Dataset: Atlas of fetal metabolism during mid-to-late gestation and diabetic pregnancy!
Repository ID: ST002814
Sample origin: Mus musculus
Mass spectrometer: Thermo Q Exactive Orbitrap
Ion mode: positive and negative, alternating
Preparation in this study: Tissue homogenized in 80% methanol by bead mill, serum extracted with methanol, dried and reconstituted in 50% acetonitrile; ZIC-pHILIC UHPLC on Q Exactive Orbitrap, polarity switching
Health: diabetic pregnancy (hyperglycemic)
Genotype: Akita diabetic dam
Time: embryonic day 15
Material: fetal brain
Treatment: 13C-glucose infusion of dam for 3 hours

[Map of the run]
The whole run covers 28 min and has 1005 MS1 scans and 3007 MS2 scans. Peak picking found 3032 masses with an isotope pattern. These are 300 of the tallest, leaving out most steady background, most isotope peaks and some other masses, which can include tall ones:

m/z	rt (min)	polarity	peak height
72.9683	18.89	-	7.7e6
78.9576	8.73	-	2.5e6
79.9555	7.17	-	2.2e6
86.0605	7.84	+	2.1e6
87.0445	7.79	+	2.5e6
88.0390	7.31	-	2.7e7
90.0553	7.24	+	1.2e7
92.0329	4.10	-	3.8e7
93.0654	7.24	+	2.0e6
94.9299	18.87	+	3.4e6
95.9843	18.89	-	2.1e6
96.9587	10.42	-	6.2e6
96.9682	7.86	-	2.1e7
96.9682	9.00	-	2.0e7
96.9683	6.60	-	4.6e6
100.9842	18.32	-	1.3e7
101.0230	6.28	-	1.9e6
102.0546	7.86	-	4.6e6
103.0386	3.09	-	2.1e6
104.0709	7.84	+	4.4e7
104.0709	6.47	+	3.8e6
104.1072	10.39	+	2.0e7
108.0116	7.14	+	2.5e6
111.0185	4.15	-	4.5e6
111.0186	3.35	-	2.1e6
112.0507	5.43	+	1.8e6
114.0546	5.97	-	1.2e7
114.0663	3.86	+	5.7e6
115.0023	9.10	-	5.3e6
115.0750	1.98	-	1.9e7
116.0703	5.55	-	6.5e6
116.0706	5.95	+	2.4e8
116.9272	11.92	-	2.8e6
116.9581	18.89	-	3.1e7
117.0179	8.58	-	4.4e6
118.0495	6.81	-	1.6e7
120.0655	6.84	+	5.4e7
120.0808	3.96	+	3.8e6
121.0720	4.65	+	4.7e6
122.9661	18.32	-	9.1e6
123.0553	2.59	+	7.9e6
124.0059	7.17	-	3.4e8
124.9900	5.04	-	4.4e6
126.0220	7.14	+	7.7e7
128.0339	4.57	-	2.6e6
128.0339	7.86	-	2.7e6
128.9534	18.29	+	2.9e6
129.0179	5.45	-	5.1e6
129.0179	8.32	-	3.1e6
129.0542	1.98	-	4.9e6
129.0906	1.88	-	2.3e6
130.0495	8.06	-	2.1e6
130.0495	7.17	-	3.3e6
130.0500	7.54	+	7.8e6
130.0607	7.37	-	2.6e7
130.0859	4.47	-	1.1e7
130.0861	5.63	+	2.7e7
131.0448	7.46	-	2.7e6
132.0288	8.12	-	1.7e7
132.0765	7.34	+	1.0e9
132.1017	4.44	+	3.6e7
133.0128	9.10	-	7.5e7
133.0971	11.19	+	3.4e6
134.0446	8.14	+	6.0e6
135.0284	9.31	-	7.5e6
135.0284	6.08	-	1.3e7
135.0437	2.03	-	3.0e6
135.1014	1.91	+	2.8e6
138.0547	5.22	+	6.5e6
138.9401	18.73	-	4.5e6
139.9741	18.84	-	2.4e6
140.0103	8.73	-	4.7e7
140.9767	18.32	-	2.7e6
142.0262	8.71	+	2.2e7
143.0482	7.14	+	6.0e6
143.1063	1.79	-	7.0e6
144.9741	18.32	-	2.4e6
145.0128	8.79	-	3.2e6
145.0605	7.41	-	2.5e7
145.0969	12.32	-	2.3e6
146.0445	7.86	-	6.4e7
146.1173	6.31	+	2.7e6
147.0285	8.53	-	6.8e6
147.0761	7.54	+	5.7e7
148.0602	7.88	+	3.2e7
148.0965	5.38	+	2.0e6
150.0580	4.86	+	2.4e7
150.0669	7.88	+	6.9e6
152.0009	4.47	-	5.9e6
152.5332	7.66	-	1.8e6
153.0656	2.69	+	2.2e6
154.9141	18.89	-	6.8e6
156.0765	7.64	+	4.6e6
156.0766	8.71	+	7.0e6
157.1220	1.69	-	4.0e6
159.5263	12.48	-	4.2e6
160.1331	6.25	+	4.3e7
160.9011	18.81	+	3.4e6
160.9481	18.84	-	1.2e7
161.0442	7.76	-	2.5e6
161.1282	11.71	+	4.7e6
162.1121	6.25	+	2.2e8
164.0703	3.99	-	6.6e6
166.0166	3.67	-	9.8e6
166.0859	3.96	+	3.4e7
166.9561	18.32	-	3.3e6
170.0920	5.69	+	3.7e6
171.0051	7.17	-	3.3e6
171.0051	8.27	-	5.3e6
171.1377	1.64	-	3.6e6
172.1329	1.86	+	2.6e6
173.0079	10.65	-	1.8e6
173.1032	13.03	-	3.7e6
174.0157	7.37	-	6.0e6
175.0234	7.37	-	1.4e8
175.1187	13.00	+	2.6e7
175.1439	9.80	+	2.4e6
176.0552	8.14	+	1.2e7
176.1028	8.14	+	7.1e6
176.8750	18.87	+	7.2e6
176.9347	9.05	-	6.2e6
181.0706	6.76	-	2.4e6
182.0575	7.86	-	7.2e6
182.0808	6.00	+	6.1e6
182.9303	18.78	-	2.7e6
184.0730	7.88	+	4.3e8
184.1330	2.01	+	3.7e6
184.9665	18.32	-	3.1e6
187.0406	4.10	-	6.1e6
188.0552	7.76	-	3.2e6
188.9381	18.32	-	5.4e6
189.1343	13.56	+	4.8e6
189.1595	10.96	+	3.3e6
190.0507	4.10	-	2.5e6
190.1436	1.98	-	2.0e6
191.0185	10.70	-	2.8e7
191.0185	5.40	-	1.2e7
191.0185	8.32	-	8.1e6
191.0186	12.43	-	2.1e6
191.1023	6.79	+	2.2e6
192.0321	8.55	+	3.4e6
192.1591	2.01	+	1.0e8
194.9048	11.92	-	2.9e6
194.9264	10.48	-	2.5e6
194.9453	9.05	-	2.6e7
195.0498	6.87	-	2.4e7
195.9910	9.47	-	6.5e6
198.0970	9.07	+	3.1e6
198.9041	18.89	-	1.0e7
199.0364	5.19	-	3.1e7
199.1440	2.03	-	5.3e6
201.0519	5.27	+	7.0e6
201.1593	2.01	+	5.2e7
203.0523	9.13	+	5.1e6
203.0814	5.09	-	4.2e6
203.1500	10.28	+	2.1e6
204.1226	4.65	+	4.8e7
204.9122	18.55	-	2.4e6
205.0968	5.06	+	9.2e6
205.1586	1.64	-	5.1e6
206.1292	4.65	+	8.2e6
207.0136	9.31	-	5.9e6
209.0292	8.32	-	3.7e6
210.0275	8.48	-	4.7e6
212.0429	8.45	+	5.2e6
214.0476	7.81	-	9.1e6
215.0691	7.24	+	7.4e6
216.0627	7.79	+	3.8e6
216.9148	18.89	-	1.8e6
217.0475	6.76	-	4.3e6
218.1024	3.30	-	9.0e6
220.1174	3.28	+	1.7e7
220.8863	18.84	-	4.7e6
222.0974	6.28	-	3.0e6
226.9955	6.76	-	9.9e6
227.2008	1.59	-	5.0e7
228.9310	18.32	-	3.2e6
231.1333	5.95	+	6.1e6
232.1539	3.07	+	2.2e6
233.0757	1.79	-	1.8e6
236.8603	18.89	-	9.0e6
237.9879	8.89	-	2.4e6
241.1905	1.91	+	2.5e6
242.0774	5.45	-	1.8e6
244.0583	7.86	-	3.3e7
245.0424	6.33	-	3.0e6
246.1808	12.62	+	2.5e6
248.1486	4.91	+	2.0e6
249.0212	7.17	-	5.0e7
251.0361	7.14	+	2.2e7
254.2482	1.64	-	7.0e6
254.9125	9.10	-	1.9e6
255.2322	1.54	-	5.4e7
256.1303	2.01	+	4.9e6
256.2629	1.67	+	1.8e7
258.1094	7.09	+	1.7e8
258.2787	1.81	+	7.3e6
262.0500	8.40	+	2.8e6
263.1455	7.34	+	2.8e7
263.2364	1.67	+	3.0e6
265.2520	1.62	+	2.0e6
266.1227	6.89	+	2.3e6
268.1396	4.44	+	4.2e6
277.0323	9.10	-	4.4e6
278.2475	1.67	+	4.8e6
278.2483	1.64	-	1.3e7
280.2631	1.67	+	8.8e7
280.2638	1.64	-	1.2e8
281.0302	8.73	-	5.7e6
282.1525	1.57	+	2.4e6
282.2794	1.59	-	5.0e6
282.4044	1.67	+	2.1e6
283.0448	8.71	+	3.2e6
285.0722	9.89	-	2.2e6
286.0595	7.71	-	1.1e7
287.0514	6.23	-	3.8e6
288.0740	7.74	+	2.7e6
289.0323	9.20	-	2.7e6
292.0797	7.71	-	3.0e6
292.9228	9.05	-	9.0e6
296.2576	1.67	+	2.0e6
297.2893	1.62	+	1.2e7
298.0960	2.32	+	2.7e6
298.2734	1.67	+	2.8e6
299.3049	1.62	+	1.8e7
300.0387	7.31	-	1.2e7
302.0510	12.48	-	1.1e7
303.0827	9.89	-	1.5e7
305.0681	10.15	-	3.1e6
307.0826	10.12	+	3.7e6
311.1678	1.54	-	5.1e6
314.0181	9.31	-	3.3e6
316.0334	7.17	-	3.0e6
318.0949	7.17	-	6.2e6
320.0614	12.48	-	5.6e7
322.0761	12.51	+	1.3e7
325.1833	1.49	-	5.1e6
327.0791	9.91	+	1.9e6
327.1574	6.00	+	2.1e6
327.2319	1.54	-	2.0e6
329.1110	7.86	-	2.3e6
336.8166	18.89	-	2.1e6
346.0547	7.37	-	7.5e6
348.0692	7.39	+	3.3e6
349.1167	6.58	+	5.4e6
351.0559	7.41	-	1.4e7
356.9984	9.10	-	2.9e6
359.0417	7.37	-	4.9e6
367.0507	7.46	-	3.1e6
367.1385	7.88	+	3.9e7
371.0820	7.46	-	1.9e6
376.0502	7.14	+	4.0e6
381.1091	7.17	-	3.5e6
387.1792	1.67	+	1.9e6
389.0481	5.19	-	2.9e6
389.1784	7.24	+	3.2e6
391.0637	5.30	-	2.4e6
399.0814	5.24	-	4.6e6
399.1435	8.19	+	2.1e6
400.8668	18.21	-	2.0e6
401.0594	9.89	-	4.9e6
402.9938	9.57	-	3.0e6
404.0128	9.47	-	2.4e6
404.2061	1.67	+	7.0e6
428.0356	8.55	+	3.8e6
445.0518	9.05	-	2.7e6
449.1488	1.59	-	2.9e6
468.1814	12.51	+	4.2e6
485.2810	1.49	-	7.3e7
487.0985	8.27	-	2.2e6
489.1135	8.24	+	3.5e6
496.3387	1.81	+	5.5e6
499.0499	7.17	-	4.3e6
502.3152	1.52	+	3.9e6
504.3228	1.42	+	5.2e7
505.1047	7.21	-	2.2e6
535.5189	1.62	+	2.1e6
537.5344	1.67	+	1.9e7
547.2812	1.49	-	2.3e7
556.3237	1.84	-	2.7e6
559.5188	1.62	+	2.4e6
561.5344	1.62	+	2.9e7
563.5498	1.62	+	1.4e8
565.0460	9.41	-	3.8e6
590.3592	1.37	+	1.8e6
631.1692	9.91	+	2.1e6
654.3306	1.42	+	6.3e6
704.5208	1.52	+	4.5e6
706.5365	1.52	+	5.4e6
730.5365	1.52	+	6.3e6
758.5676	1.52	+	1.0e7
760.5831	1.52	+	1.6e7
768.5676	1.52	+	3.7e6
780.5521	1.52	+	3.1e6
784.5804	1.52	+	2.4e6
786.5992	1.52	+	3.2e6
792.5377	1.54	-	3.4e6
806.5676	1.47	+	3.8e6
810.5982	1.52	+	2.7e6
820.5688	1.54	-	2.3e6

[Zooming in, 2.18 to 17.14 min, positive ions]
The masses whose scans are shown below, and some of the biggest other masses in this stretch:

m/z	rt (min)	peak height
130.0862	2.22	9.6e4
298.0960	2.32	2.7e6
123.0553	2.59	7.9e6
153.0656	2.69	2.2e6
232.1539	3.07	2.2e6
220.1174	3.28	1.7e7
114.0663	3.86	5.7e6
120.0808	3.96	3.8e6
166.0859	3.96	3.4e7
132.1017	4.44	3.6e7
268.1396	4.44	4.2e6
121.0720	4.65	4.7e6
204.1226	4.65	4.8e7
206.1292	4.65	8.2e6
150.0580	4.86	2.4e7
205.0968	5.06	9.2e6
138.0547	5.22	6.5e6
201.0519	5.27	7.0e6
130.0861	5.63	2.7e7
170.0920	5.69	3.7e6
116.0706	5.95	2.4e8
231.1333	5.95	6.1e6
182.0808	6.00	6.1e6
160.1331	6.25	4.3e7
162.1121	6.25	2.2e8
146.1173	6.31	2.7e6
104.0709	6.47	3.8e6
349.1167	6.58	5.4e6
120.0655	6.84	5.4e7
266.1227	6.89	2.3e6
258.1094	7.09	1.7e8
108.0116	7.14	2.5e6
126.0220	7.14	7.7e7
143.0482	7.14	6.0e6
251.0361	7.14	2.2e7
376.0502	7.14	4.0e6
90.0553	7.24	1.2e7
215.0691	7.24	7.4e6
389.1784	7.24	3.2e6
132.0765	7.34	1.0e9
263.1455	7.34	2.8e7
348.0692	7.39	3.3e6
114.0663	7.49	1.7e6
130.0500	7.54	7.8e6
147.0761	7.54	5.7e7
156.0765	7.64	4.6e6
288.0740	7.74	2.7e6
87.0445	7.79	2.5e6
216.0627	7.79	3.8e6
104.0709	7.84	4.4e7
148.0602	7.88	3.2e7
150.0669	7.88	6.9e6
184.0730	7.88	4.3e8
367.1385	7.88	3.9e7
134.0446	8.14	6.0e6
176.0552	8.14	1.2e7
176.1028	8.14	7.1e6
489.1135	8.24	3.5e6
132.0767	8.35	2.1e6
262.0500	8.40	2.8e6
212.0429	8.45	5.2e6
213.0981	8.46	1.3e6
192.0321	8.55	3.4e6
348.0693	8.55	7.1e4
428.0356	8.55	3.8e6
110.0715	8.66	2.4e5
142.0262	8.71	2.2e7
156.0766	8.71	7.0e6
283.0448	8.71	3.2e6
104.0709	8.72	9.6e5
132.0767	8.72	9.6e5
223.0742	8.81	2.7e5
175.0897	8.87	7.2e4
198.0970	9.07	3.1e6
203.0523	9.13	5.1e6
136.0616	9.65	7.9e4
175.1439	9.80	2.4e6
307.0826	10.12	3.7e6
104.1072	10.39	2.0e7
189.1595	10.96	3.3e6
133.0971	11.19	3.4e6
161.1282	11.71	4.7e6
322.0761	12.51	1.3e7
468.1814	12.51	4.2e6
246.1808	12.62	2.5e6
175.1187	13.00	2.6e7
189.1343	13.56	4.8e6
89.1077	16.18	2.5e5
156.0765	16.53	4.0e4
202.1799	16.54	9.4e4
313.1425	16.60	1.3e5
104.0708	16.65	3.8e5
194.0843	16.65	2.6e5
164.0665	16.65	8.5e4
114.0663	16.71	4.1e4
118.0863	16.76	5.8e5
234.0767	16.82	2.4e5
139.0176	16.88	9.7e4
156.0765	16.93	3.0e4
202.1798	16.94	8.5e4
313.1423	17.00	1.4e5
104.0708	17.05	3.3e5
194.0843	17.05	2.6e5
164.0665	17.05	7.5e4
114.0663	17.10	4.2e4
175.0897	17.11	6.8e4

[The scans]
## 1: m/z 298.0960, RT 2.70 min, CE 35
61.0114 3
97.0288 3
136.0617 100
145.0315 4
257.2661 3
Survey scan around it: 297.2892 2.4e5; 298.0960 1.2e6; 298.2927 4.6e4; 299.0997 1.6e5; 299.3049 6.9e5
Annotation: 5'-methylthioadenosine, C11H15N5O3S, [M+H]+, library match (level 2). SMILES C1(O)C(O)C(CSC)OC1n1cnc2c(N)ncnc21 A positional isomer or stereoisomer could give the same spectrum.
Peak assignments:
  145.0315 C6H9O2S+
  136.0617 C5H6N5+ protonated adenine
  97.0288 C5H5O2+
  61.0114 C2H5S+

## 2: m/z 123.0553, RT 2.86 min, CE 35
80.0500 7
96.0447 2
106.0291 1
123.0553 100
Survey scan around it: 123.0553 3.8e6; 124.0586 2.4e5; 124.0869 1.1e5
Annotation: [M+H]+ of C6H6N2O: Nicotinamide, NC(=O)c1cccnc1.
Peak assignments:
  123.0553 C6H7N2O+ precursor
  106.0291 C6H4NO+ (NH3 lost)
  96.0447 C5H6NO+ (HCN lost)
  80.0500 C5H6N+ (HNCO lost)
Structure candidates for C6H6N2O [M+H]+, most likely first:
  Nicotinamide, NC(=O)c1cccnc1 (0.91)
  not listed (0.09)

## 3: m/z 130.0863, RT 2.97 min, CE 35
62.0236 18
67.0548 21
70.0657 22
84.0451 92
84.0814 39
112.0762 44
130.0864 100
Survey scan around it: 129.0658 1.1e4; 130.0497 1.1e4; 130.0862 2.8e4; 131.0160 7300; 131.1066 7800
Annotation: C6H12NO2+; most likely C6H11NO2 as [M+H]+. No structure assigned.
Peak assignments:
  130.0864 C6H12NO2+ precursor
  112.0762 C6H10NO+ (H2O lost)
  84.0814 C5H10N+ (CH2O2 lost)
  84.0451 C4H6NO+ (C2H6O lost)
  70.0657 C4H8N+ (C2H4O2 lost)
  67.0548 C5H7+ (CH5NO2 lost)
  62.0236 CH4NO2+ (C5H8 lost)
Structure candidates for C6H11NO2 [M+H]+, most likely first:
  vigabatrin, C=CC(N)CCC(=O)O (0.14)
  not listed (0.86)

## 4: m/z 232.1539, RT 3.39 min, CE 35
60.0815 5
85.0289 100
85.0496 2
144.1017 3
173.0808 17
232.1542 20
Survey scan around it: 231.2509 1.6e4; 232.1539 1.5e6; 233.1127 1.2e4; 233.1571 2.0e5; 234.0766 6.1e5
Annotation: Lipid CAR 4:0 (C11H22NO4, [M]+), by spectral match. Branching and the place of the chain on the backbone are not determined.
Peak assignments:
  232.1542 C11H22NO4+ precursor
  173.0808 C8H13O4+ (C3H9N lost)
  144.1017 C7H14NO2+ (C4H8O2 lost)
  85.0289 C4H5O2+
  60.0815 C3H10N+

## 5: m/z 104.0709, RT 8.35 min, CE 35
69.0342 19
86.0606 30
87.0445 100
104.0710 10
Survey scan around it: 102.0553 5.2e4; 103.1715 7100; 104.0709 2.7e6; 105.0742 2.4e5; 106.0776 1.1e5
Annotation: Likely gamma-Aminobutyric acid, NCCCC(=O)O (C4H9NO2, [M+H]+).
Peak assignments:
  104.0710 C4H10NO2+ precursor
  87.0445 C4H7O2+ (NH3 lost)
  86.0606 C4H8NO+ (H2O lost)
  69.0342 C4H5O+ (H2O + NH3 lost)
Structure candidates for C4H9NO2 [M+H]+, most likely first:
  gamma-Aminobutyric acid, NCCCC(=O)O (0.75)
  not listed (0.25)

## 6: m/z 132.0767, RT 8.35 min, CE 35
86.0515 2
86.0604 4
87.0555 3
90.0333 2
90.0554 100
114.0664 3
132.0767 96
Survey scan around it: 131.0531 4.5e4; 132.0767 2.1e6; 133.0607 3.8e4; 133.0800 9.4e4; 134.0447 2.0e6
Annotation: Tentatively Creatine, CN(CC(=O)O)C(=N)N (C4H9N3O2, [M+H]+).
Peak assignments:
  132.0767 C4H10N3O2+ precursor
  90.0554 C3H8NO2+ (CH2N2 lost)
Structure candidates for C4H9N3O2 [M+H]+, most likely first:
  Creatine, CN(CC(=O)O)C(=N)N (0.68)
  not listed (0.32)

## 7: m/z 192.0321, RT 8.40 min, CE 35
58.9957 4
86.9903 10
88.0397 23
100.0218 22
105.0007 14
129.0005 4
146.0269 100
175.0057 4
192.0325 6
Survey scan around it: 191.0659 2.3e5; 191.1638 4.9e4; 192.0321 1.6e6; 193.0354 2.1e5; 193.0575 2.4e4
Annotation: Tentatively 2-methyl-1,3-thiazolidine-2,4-dicarboxylic acid, CC1(C(=O)O)NC(C(=O)O)CS1 (C6H9NO4S, [M+H]+). Class: Carboxylic acids and derivatives.
Peak assignments:
  192.0325 C6H10NO4S+ precursor
  175.0057 C6H7O4S+ (NH3 lost)
  146.0269 C5H8NO2S+ (CH2O2 lost)
  105.0007 C3H5O2S+ (C3H5NO2 lost)
  100.0218 C4H6NS+ (C2H4O4 lost)
  88.0397 C3H6NO2+
  86.9903 C3H3OS+
Structure candidates for C6H9NO4S [M+H]+, most likely first:
  2-methyl-1,3-thiazolidine-2,4-dicarboxylic acid, CC1(C(=O)O)NC(C(=O)O)CS1 (0.50)
  2-(carboxymethyl)-1,3-thiazolidine-4-carboxylic acid, O=C(O)CC1NC(C(=O)O)CS1 (0.08)
  2-methyl-1,3-thiazolidine-2,5-dicarboxylic acid, CC1(C(=O)O)NCC(C(=O)O)S1 (0.05)
  thiomorpholine-3,5-dicarboxylic acid, O=C(O)C1CSCC(C(=O)O)N1 (0.04)
  not listed (0.33)

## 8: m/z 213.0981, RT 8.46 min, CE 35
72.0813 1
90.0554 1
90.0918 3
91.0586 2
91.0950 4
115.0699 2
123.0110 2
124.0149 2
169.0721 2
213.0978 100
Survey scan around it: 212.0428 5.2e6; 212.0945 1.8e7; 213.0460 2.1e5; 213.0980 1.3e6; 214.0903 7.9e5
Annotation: Ion formula C7H18NO4S+; adduct and structure open. The selected precursor is its M+1 isotope peak.

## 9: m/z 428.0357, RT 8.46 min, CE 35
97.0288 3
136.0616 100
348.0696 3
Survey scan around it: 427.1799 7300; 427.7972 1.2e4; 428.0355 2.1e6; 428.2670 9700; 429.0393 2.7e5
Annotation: Tentatively Adenosine 5'-diphosphate, Nc1ncnc2c1ncn2C1OC(COP(=O)(O)OP(=O)(O)O)C(O)C1O (C10H15N5O10P2, [M+H]+). Class: Purine nucleotides.
Peak assignments:
  136.0616 C5H6N5+
Structure candidates for C10H15N5O10P2 [M+H]+, most likely first:
  Adenosine 5'-diphosphate, Nc1ncnc2c1ncn2C1OC(COP(=O)(O)OP(=O)(O)O)C(O)C1O (0.69)
  Adenosine 3',5'-diphosphate, Nc1ncnc2c1ncn2C1OC(COP(=O)(O)O)C(OP(=O)(O)O)C1O (0.05)
  not listed (0.26)

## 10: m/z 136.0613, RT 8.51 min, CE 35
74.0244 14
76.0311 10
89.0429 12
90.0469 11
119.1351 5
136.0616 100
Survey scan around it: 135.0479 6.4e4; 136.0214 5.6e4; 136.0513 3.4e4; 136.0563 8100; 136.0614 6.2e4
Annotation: Best ion formula, uncertain: C5H6N5+. Possibly formed in the source. The spectrum may be mixed.

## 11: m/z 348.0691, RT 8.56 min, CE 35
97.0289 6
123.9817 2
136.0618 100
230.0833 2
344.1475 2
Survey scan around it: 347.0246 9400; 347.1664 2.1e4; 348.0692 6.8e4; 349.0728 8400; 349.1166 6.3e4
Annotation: Tentatively adenosine 5'-monophosphate, Nc1ncnc2c1ncn2C1OC(COP(=O)(O)O)C(O)C1O (C10H14N5O7P, [M+H]+).
Peak assignments:
  136.0618 C5H6N5+
  97.0289 C5H5O2+
Structure candidates for C10H14N5O7P [M+H]+, most likely first:
  adenosine 5'-monophosphate, Nc1ncnc2c1ncn2C1OC(COP(=O)(O)O)C(O)C1O (0.55)
  2'-Adenylic acid, Nc1ncnc2c1ncn2C1OC(CO)C(O)C1OP(=O)(O)O (0.06)
  not listed (0.39)

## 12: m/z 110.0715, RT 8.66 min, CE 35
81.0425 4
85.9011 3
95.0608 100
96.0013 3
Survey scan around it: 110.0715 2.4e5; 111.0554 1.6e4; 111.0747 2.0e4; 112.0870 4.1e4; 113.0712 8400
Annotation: Best ion formula, uncertain: C5H8N3+. A better scan would help confirm this.

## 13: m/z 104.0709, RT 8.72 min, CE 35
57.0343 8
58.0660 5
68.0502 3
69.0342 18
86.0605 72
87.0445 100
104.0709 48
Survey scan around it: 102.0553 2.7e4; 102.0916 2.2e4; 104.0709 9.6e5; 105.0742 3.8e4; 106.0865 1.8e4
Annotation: Likely gamma-Aminobutyric acid, NCCCC(=O)O (C4H9NO2, [M+H]+).
Peak assignments:
  104.0709 C4H10NO2+ precursor
  87.0445 C4H7O2+ (NH3 lost)
  86.0605 C4H8NO+ (H2O lost)
  69.0342 C4H5O+ (H2O + NH3 lost)
  58.0660 C3H8N+ (CH2O2 lost)
  57.0343 C3H5O+ (CH5NO lost)
Structure candidates for C4H9NO2 [M+H]+, most likely first:
  gamma-Aminobutyric acid, NCCCC(=O)O (0.75)
  not listed (0.25)

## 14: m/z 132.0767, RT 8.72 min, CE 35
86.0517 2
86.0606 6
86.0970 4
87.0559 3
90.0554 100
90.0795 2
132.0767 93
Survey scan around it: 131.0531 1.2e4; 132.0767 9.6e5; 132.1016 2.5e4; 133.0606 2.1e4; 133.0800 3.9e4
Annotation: Tentatively Creatine, CN(CC(=O)O)C(=N)N (C4H9N3O2, [M+H]+).
Peak assignments:
  132.0767 C4H10N3O2+ precursor
  90.0554 C3H8NO2+ (CH2N2 lost)
Structure candidates for C4H9N3O2 [M+H]+, most likely first:
  Creatine, CN(CC(=O)O)C(=N)N (0.68)
  not listed (0.32)

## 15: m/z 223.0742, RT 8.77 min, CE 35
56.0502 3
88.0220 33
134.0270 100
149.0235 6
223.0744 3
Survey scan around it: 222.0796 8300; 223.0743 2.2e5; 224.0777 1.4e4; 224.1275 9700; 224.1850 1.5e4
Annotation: Likely Cystathionine, NC(CCSCC(N)C(=O)O)C(=O)O (C7H14N2O4S, [M+H]+). Class: Carboxylic acids and derivatives.
Peak assignments:
  223.0744 C7H15N2O4S+ precursor
  134.0270 C4H8NO2S+ (C3H7NO2 lost)
  88.0220 C3H6NS+
Structure candidates for C7H14N2O4S [M+H]+, most likely first:
  Cystathionine, NC(CCSCC(N)C(=O)O)C(=O)O (0.88)
  not listed (0.12)

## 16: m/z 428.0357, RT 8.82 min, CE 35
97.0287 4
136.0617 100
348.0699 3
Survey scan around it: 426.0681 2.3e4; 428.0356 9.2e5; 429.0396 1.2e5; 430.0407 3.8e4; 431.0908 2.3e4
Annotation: Tentatively Adenosine 5'-diphosphate, Nc1ncnc2c1ncn2C1OC(COP(=O)(O)OP(=O)(O)O)C(O)C1O (C10H15N5O10P2, [M+H]+).
Peak assignments:
  136.0617 C5H6N5+
Structure candidates for C10H15N5O10P2 [M+H]+, most likely first:
  Adenosine 5'-diphosphate, Nc1ncnc2c1ncn2C1OC(COP(=O)(O)OP(=O)(O)O)C(O)C1O (0.69)
  Adenosine 3',5'-diphosphate, Nc1ncnc2c1ncn2C1OC(COP(=O)(O)O)C(OP(=O)(O)O)C1O (0.05)
  not listed (0.26)

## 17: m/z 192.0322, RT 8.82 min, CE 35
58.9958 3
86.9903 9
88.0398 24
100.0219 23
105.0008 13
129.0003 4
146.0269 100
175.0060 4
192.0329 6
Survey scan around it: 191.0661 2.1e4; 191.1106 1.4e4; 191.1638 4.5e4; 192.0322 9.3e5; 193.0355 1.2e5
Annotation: Tentatively 2-methyl-1,3-thiazolidine-2,4-dicarboxylic acid, CC1(C(=O)O)NC(C(=O)O)CS1 (C6H9NO4S, [M+H]+). Class: Carboxylic acids and derivatives.
Peak assignments:
  192.0329 C6H10NO4S+ precursor
  146.0269 C5H8NO2S+ (CH2O2 lost)
  105.0008 C3H5O2S+ (C3H5NO2 lost)
  100.0219 C4H6NS+ (C2H4O4 lost)
  88.0398 C3H6NO2+
  86.9903 C3H3OS+
Structure candidates for C6H9NO4S [M+H]+, most likely first:
  2-methyl-1,3-thiazolidine-2,4-dicarboxylic acid, CC1(C(=O)O)NC(C(=O)O)CS1 (0.50)
  2-(carboxymethyl)-1,3-thiazolidine-4-carboxylic acid, O=C(O)CC1NC(C(=O)O)CS1 (0.08)
  2-methyl-1,3-thiazolidine-2,5-dicarboxylic acid, CC1(C(=O)O)NCC(C(=O)O)S1 (0.05)
  thiomorpholine-3,5-dicarboxylic acid, O=C(O)C1CSCC(C(=O)O)N1 (0.04)
  not listed (0.33)

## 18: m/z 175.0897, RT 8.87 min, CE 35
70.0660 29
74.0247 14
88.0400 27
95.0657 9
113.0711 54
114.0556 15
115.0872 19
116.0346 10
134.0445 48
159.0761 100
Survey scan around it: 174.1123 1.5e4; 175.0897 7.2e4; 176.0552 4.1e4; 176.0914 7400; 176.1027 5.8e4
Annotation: Small ions: 115.0872 C5H11N2O+, 113.0711 C5H9N2O+, 70.0660 C4H8N+. Possible markers: 70.0660 (proline immonium).

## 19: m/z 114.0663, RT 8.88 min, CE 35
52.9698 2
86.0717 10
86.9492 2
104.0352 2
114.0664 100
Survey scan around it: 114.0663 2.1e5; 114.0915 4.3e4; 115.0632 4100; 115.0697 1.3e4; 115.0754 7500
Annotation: Best ion formula, uncertain: C4H8N3O+.
Peak assignments:
  114.0664 C4H8N3O+ precursor
  86.0717 C3H8N3+ (CO lost)
Structure candidates for C4H7N3O [M+H]+, most likely first:
  Creatinine, CN1CC(=O)NC1=N (0.27)
  not listed (0.73)

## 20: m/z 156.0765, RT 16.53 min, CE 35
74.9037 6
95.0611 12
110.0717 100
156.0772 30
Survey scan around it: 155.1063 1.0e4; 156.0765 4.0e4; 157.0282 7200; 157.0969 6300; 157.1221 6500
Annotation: C6H10N3O2+; most likely C6H9N3O2 as [M+H]+. No structure assigned.
Peak assignments:
  156.0772 C6H10N3O2+ precursor
  110.0717 C5H8N3+ (CH2O2 lost)
  95.0611 C5H7N2+ (CH3NO2 lost)
Structure candidates for C6H9N3O2 [M+H]+, most likely first:
  histidine, NC(Cc1c[nH]cn1)C(=O)O (0.32)
  3-(1-Pyrazolyl)-alanine, NC(Cn1cccn1)C(=O)O (0.04)
  Cc1ncc(N)n1CC(=O)O (in silico) (0.04)
  not listed (0.60)

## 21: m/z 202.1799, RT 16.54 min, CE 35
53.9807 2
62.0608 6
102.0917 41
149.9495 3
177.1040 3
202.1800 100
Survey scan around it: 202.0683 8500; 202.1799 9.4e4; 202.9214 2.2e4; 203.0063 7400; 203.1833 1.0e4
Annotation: Likely 4-Hydroxy-1-(2-hydroxyethyl)-2,2,6,6-tetramethylpiperidine, CC1(C)CC(O)CC(C)(C)N1CCO (C11H23NO2, [M+H]+).
Peak assignments:
  202.1800 C11H24NO2+ precursor
  102.0917 C5H12NO+
  62.0608 C2H8NO+
Structure candidates for C11H23NO2 [M+H]+, most likely first:
  4-Hydroxy-1-(2-hydroxyethyl)-2,2,6,6-tetramethylpiperidine, CC1(C)CC(O)CC(C)(C)N1CCO (0.77)
  1-(methoxymethyl)-2,2,6,6-tetramethylpiperidin-4-ol, COCN1C(C)(C)CC(O)CC1(C)C (0.03)
  not listed (0.20)

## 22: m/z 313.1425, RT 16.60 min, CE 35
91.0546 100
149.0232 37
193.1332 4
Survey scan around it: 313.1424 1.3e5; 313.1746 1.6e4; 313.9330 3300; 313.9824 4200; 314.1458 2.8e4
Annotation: Likely Benzyl butyl phthalate, CCCCOC(=O)c1ccccc1C(=O)OCc1ccccc1 or a close isomer (C19H20O4, [M+H]+).
Peak assignments:
  149.0232 C8H5O3+
  91.0546 C7H7+

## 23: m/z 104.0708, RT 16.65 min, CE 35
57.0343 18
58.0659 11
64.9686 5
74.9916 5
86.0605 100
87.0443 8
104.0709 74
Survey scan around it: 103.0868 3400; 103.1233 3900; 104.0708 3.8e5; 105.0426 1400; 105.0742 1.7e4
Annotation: Tentatively 3-aminoisobutanoic acid, CC(CN)C(=O)O (C4H9NO2, [M+H]+).
Peak assignments:
  104.0709 C4H10NO2+ precursor
  87.0443 C4H7O2+ (NH3 lost)
  86.0605 C4H8NO+ (H2O lost)
  58.0659 C3H8N+ (CH2O2 lost)
  57.0343 C3H5O+ (CH5NO lost)
Structure candidates for C4H9NO2 [M+H]+, most likely first:
  3-aminoisobutanoic acid, CC(CN)C(=O)O (0.62)
  not listed (0.38)

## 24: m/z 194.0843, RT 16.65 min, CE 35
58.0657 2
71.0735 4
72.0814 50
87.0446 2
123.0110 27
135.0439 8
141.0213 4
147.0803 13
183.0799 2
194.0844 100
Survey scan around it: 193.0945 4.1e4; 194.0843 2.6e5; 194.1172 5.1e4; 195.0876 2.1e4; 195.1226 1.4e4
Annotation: Best ion formula, uncertain: C7H16NO3S+.
Peak assignments:
  194.0844 C7H16NO3S+ precursor
  123.0110 C3H7O3S+ (C4H9N lost)
  87.0446 C4H7O2+
  72.0814 C4H10N+
  58.0657 C3H8N+

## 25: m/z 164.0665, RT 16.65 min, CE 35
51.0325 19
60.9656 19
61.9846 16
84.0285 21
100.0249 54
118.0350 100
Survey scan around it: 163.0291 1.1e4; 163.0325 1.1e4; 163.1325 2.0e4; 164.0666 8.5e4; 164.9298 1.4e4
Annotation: Likely magnesium adduct ion: MgC6H10N3O+.

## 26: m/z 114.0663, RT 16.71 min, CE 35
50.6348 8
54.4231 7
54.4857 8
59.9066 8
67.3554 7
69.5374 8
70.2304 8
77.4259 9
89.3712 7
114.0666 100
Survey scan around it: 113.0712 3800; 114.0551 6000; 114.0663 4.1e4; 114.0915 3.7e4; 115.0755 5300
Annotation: Best ion formula, uncertain: C4H8N3O+. This ion alone may not settle the call. The spectrum may be mixed.

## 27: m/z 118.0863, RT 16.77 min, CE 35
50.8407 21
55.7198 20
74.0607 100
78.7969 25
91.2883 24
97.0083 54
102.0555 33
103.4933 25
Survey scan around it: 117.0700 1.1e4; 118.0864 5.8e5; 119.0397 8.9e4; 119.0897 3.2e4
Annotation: Ion formula C5H12NO2+; adduct and structure open. Much of the strong signal is not assigned to this ion.

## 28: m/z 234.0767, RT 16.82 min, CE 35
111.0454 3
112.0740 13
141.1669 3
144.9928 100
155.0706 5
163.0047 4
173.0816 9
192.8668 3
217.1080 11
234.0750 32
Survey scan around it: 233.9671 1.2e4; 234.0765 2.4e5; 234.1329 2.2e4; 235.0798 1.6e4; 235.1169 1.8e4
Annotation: Tentatively C[N+](C)(CCO)CCCS(=O)(=O)[O-] (C7H17NO4S, [M+Na]+). Class: Organic sulfonic acids and derivatives.
Peak assignments:
  234.0750 C7H17NNaO4S+ precursor
  144.9928 C3H6NaO3S+ (C4H11NO lost)
  112.0740 C4H11NNaO+
Structure candidates for C7H17NO4S [M+Na]+, most likely first:
  C[N+](C)(CCO)CCCS(=O)(=O)[O-] (0.59)
  not listed (0.41)

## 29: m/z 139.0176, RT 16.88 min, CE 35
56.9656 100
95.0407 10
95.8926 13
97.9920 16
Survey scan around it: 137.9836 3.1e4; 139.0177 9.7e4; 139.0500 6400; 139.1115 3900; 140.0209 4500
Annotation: Likely inorganic or metal-containing ion.

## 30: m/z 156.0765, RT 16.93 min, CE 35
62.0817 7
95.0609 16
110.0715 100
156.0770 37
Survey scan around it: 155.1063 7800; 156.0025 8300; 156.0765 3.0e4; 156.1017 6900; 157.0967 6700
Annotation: C6H10N3O2+; most likely C6H9N3O2 as [M+H]+. No structure assigned.
Peak assignments:
  156.0770 C6H10N3O2+ precursor
  110.0715 C5H8N3+ (CH2O2 lost)
  95.0609 C5H7N2+ (CH3NO2 lost)
Structure candidates for C6H9N3O2 [M+H]+, most likely first:
  histidine, NC(Cc1c[nH]cn1)C(=O)O (0.32)
  3-Imidazolyl-alanine, NC(Cc1ncc[nH]1)C(=O)O (0.07)
  Cc1ncc(N)n1CC(=O)O (in silico) (0.04)
  not listed (0.57)

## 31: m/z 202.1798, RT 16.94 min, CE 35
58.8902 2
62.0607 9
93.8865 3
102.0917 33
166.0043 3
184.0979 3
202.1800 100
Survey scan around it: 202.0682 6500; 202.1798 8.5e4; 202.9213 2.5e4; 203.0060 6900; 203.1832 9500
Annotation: Likely 4-Hydroxy-1-(2-hydroxyethyl)-2,2,6,6-tetramethylpiperidine, CC1(C)CC(O)CC(C)(C)N1CCO (C11H23NO2, [M+H]+).
Peak assignments:
  202.1800 C11H24NO2+ precursor
  102.0917 C5H12NO+
  62.0607 C2H8NO+
Structure candidates for C11H23NO2 [M+H]+, most likely first:
  4-Hydroxy-1-(2-hydroxyethyl)-2,2,6,6-tetramethylpiperidine, CC1(C)CC(O)CC(C)(C)N1CCO (0.75)
  not listed (0.25)

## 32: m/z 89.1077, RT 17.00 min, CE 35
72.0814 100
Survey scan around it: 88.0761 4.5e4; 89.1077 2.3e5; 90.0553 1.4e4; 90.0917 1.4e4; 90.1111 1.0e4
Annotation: Likely Putrescine, NCCCCN (C4H12N2, [M+H]+). Class: Organonitrogen compounds.
Peak assignments:
  72.0814 C4H10N+ (NH3 lost)
Structure candidates for C4H12N2 [M+H]+, most likely first:
  Putrescine, NCCCCN (0.90)
  not listed (0.10)

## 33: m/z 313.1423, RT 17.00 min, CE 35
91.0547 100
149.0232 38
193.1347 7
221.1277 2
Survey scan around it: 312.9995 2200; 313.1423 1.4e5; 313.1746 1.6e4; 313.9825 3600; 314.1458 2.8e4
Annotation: Likely Benzyl butyl phthalate, CCCCOC(=O)c1ccccc1C(=O)OCc1ccccc1 or a close isomer (C19H20O4, [M+H]+).
Peak assignments:
  149.0232 C8H5O3+
  91.0547 C7H7+

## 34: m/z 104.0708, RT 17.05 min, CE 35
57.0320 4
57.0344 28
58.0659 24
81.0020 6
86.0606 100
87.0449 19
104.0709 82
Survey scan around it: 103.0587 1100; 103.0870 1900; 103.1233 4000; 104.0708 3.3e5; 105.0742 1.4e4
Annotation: Tentatively 3-aminoisobutanoic acid, CC(CN)C(=O)O (C4H9NO2, [M+H]+).
Peak assignments:
  104.0709 C4H10NO2+ precursor
  87.0449 C4H7O2+ (NH3 lost)
  86.0606 C4H8NO+ (H2O lost)
  58.0659 C3H8N+ (CH2O2 lost)
  57.0344 C3H5O+ (CH5NO lost)
Structure candidates for C4H9NO2 [M+H]+, most likely first:
  3-aminoisobutanoic acid, CC(CN)C(=O)O (0.60)
  not listed (0.40)

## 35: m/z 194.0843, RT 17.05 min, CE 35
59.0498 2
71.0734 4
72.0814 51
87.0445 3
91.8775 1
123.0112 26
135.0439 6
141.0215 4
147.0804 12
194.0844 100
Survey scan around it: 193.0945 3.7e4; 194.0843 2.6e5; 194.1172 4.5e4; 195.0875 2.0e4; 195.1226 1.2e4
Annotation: Best ion formula, uncertain: C7H16NO3S+.
Peak assignments:
  194.0844 C7H16NO3S+ precursor
  123.0112 C3H7O3S+ (C4H9N lost)
  87.0445 C4H7O2+
  72.0814 C4H10N+

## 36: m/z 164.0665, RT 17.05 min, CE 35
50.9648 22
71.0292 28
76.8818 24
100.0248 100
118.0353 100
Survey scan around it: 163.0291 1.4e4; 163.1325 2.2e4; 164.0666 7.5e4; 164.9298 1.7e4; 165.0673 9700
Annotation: Likely magnesium adduct ion: MgC6H10N3O+. A better scan would help confirm this.

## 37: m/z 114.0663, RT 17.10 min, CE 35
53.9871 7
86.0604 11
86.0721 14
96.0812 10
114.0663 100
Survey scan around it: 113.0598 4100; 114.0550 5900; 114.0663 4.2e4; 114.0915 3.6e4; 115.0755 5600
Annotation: Best ion formula, uncertain: C4H8N3O+. The spectrum may be mixed.

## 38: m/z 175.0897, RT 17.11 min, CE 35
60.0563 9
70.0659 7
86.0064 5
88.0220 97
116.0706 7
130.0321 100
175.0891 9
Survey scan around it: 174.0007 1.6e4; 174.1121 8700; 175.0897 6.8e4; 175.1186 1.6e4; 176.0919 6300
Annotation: Tentatively N,N-dimethylmorpholine-4-carbothioamide, CN(C)C(=S)N1CCOCC1 (C7H14N2OS, [M+H]+).
Peak assignments:
  175.0891 C7H15N2OS+ precursor
  130.0321 C5H8NOS+ (C2H7N lost)
  88.0220 C3H6NS+ (C4H9NO lost)
  86.0064 C3H4NS+ (C4H11NO lost)
  70.0659 C4H8N+
Structure candidates for C7H14N2OS [M+H]+, most likely first:
  N,N-dimethylmorpholine-4-carbothioamide, CN(C)C(=S)N1CCOCC1 (0.58)
  not listed (0.42)

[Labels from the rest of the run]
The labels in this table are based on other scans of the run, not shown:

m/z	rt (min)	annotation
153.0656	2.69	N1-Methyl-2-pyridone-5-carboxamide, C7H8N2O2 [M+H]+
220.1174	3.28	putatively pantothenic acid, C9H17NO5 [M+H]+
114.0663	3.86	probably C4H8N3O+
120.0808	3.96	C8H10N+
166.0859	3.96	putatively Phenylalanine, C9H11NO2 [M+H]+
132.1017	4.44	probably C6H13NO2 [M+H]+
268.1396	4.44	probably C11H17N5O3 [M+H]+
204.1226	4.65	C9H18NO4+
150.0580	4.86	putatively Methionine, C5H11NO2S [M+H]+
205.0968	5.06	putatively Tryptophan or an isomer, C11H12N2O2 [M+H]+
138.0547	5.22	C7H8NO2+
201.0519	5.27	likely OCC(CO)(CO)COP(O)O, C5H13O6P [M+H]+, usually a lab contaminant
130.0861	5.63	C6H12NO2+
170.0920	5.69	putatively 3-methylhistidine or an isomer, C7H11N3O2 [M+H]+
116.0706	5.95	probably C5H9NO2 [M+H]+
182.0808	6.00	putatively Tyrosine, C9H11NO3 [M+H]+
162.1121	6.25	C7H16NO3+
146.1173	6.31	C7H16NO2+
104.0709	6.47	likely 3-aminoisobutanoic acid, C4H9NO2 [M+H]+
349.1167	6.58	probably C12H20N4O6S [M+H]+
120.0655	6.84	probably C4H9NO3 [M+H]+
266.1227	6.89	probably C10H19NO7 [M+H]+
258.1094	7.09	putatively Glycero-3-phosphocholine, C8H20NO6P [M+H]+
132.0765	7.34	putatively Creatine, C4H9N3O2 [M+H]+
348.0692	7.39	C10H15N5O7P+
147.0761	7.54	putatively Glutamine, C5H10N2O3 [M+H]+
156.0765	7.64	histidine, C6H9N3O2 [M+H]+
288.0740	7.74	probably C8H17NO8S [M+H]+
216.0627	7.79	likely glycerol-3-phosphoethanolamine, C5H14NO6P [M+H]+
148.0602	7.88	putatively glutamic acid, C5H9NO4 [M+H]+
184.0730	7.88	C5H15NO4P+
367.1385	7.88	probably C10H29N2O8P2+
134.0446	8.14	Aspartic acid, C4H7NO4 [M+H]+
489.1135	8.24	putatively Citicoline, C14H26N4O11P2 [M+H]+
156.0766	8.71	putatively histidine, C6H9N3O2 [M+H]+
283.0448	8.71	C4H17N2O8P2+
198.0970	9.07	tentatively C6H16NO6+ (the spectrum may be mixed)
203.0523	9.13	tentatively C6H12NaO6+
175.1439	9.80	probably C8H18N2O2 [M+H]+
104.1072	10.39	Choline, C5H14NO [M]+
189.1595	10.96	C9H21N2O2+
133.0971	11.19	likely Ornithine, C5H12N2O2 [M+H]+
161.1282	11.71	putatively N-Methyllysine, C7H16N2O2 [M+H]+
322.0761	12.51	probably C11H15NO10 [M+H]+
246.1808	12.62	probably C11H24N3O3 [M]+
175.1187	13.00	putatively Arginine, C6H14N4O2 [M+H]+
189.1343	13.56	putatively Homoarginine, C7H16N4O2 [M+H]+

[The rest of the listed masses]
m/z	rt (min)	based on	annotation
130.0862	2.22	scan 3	probably C6H11NO2 [M+H]+
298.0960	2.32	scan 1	putatively 5'-methylthioadenosine, C11H15N5O3S [M+H]+
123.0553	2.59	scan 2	Nicotinamide, C6H6N2O [M+H]+
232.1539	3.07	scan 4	putatively CAR 4:0, C11H22NO4 [M]+
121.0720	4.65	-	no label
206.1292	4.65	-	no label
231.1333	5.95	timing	probably [2M+H]+ of the molecule that gives 116.0706 (C5H9NO2)
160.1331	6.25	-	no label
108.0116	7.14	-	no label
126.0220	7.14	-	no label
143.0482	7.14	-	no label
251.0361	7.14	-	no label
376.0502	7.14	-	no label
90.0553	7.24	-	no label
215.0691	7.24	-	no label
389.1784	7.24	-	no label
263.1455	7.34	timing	probably [2M+H]+ of the molecule that gives 132.0765 (putatively Creatine)
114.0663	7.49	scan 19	tentatively C4H8N3O+
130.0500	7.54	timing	probably [M+H-NH3]+ of the molecule that gives 147.0761 (putatively Glutamine)
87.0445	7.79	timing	probably [M+H-NH3]+ of the molecule that gives 104.0709 (likely gamma-Aminobutyric acid)
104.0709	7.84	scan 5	likely gamma-Aminobutyric acid, C4H9NO2 [M+H]+
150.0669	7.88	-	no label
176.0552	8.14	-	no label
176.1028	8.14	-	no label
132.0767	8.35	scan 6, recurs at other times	tentatively Creatine, C4H9N3O2 [M+H]+ (perhaps background, or a peak's tail)
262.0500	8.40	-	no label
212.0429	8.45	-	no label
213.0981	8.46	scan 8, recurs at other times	perhaps an isotope peak of C7H18NO4S+ (perhaps background, or a peak's tail)
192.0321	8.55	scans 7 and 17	tentatively 2-methyl-1,3-thiazolidine-2,4-dicarboxylic acid, C6H9NO4S [M+H]+
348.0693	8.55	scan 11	tentatively adenosine 5'-monophosphate, C10H14N5O7P [M+H]+
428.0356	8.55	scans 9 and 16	tentatively Adenosine 5'-diphosphate, C10H15N5O10P2 [M+H]+
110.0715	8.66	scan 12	tentatively C5H8N3+
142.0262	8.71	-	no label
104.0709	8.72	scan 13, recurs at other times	likely gamma-Aminobutyric acid, C4H9NO2 [M+H]+ (perhaps background, or a peak's tail)
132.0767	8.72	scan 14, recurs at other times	tentatively Creatine, C4H9N3O2 [M+H]+ (perhaps background, or a peak's tail)
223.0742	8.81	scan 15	likely Cystathionine, C7H14N2O4S [M+H]+
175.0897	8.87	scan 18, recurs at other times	no label (perhaps background, or a peak's tail)
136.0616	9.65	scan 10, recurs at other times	tentatively C5H6N5+ (the spectrum may be mixed) (perhaps background, or a peak's tail)
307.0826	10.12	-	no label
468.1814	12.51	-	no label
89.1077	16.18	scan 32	likely Putrescine, C4H12N2 [M+H]+
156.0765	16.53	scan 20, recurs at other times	probably C6H9N3O2 [M+H]+ (perhaps background, or a peak's tail)
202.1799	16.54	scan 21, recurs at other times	likely 4-Hydroxy-1-(2-hydroxyethyl)-2,2,6,6-tetramethylpiperidine, C11H23NO2 [M+H]+, usually a lab contaminant (perhaps background, or a peak's tail)
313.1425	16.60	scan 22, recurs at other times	likely Benzyl butyl phthalate or an isomer, C19H20O4 [M+H]+, usually a lab contaminant (perhaps background, or a peak's tail)
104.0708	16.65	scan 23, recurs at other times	tentatively 3-aminoisobutanoic acid, C4H9NO2 [M+H]+ (perhaps background, or a peak's tail)
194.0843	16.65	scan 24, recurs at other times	tentatively C7H16NO3S+ (perhaps background, or a peak's tail)
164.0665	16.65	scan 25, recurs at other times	probably a magnesium adduct ion (perhaps background, or a peak's tail)
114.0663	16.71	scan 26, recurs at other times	tentatively C4H8N3O+ (the spectrum may be mixed) (perhaps background, or a peak's tail)
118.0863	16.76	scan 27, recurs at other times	probably C5H12NO2+ (the spectrum may be mixed) (perhaps background, or a peak's tail)
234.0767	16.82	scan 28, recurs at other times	tentatively C[N+](C)(CCO)CCCS(=O)(=O)[O-], C7H17NO4S [M+Na]+, usually a lab contaminant (perhaps background, or a peak's tail)
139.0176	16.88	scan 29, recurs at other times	probably an inorganic or metal-containing ion (perhaps background, or a peak's tail)
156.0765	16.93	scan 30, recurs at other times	probably C6H9N3O2 [M+H]+ (perhaps background, or a peak's tail)
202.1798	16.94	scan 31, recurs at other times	likely 4-Hydroxy-1-(2-hydroxyethyl)-2,2,6,6-tetramethylpiperidine, C11H23NO2 [M+H]+, usually a lab contaminant (perhaps background, or a peak's tail)
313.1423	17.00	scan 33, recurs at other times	likely Benzyl butyl phthalate or an isomer, C19H20O4 [M+H]+, usually a lab contaminant (perhaps background, or a peak's tail)
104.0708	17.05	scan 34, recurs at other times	tentatively 3-aminoisobutanoic acid, C4H9NO2 [M+H]+ (perhaps background, or a peak's tail)
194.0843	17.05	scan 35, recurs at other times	tentatively C7H16NO3S+ (perhaps background, or a peak's tail)
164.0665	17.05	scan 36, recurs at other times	probably a magnesium adduct ion (perhaps background, or a peak's tail)
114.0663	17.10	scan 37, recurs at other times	tentatively C4H8N3O+ (the spectrum may be mixed) (perhaps background, or a peak's tail)
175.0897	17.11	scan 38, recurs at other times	tentatively N,N-dimethylmorpholine-4-carbothioamide, C7H14N2OS [M+H]+ (perhaps background, or a peak's tail)

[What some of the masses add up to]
- At 5.95 min, 2 masses probably come from one molecule, C5H9NO2: 116.0706 [M+H]+ and 231.1333 [2M+H]+.
- At 7.34 min, 2 masses probably come from one molecule, putatively Creatine (C4H9N3O2): 132.0765 [M+H]+ and 263.1455 [2M+H]+.
- At 7.54 min, 2 masses probably come from one molecule, putatively Glutamine (C5H10N2O3): 147.0761 [M+H]+ and 130.0500 [M+H-NH3]+.
- At 7.84 min, 2 masses probably come from one molecule, likely gamma-Aminobutyric acid (C4H9NO2): 104.0709 [M+H]+ and 87.0445 [M+H-NH3]+.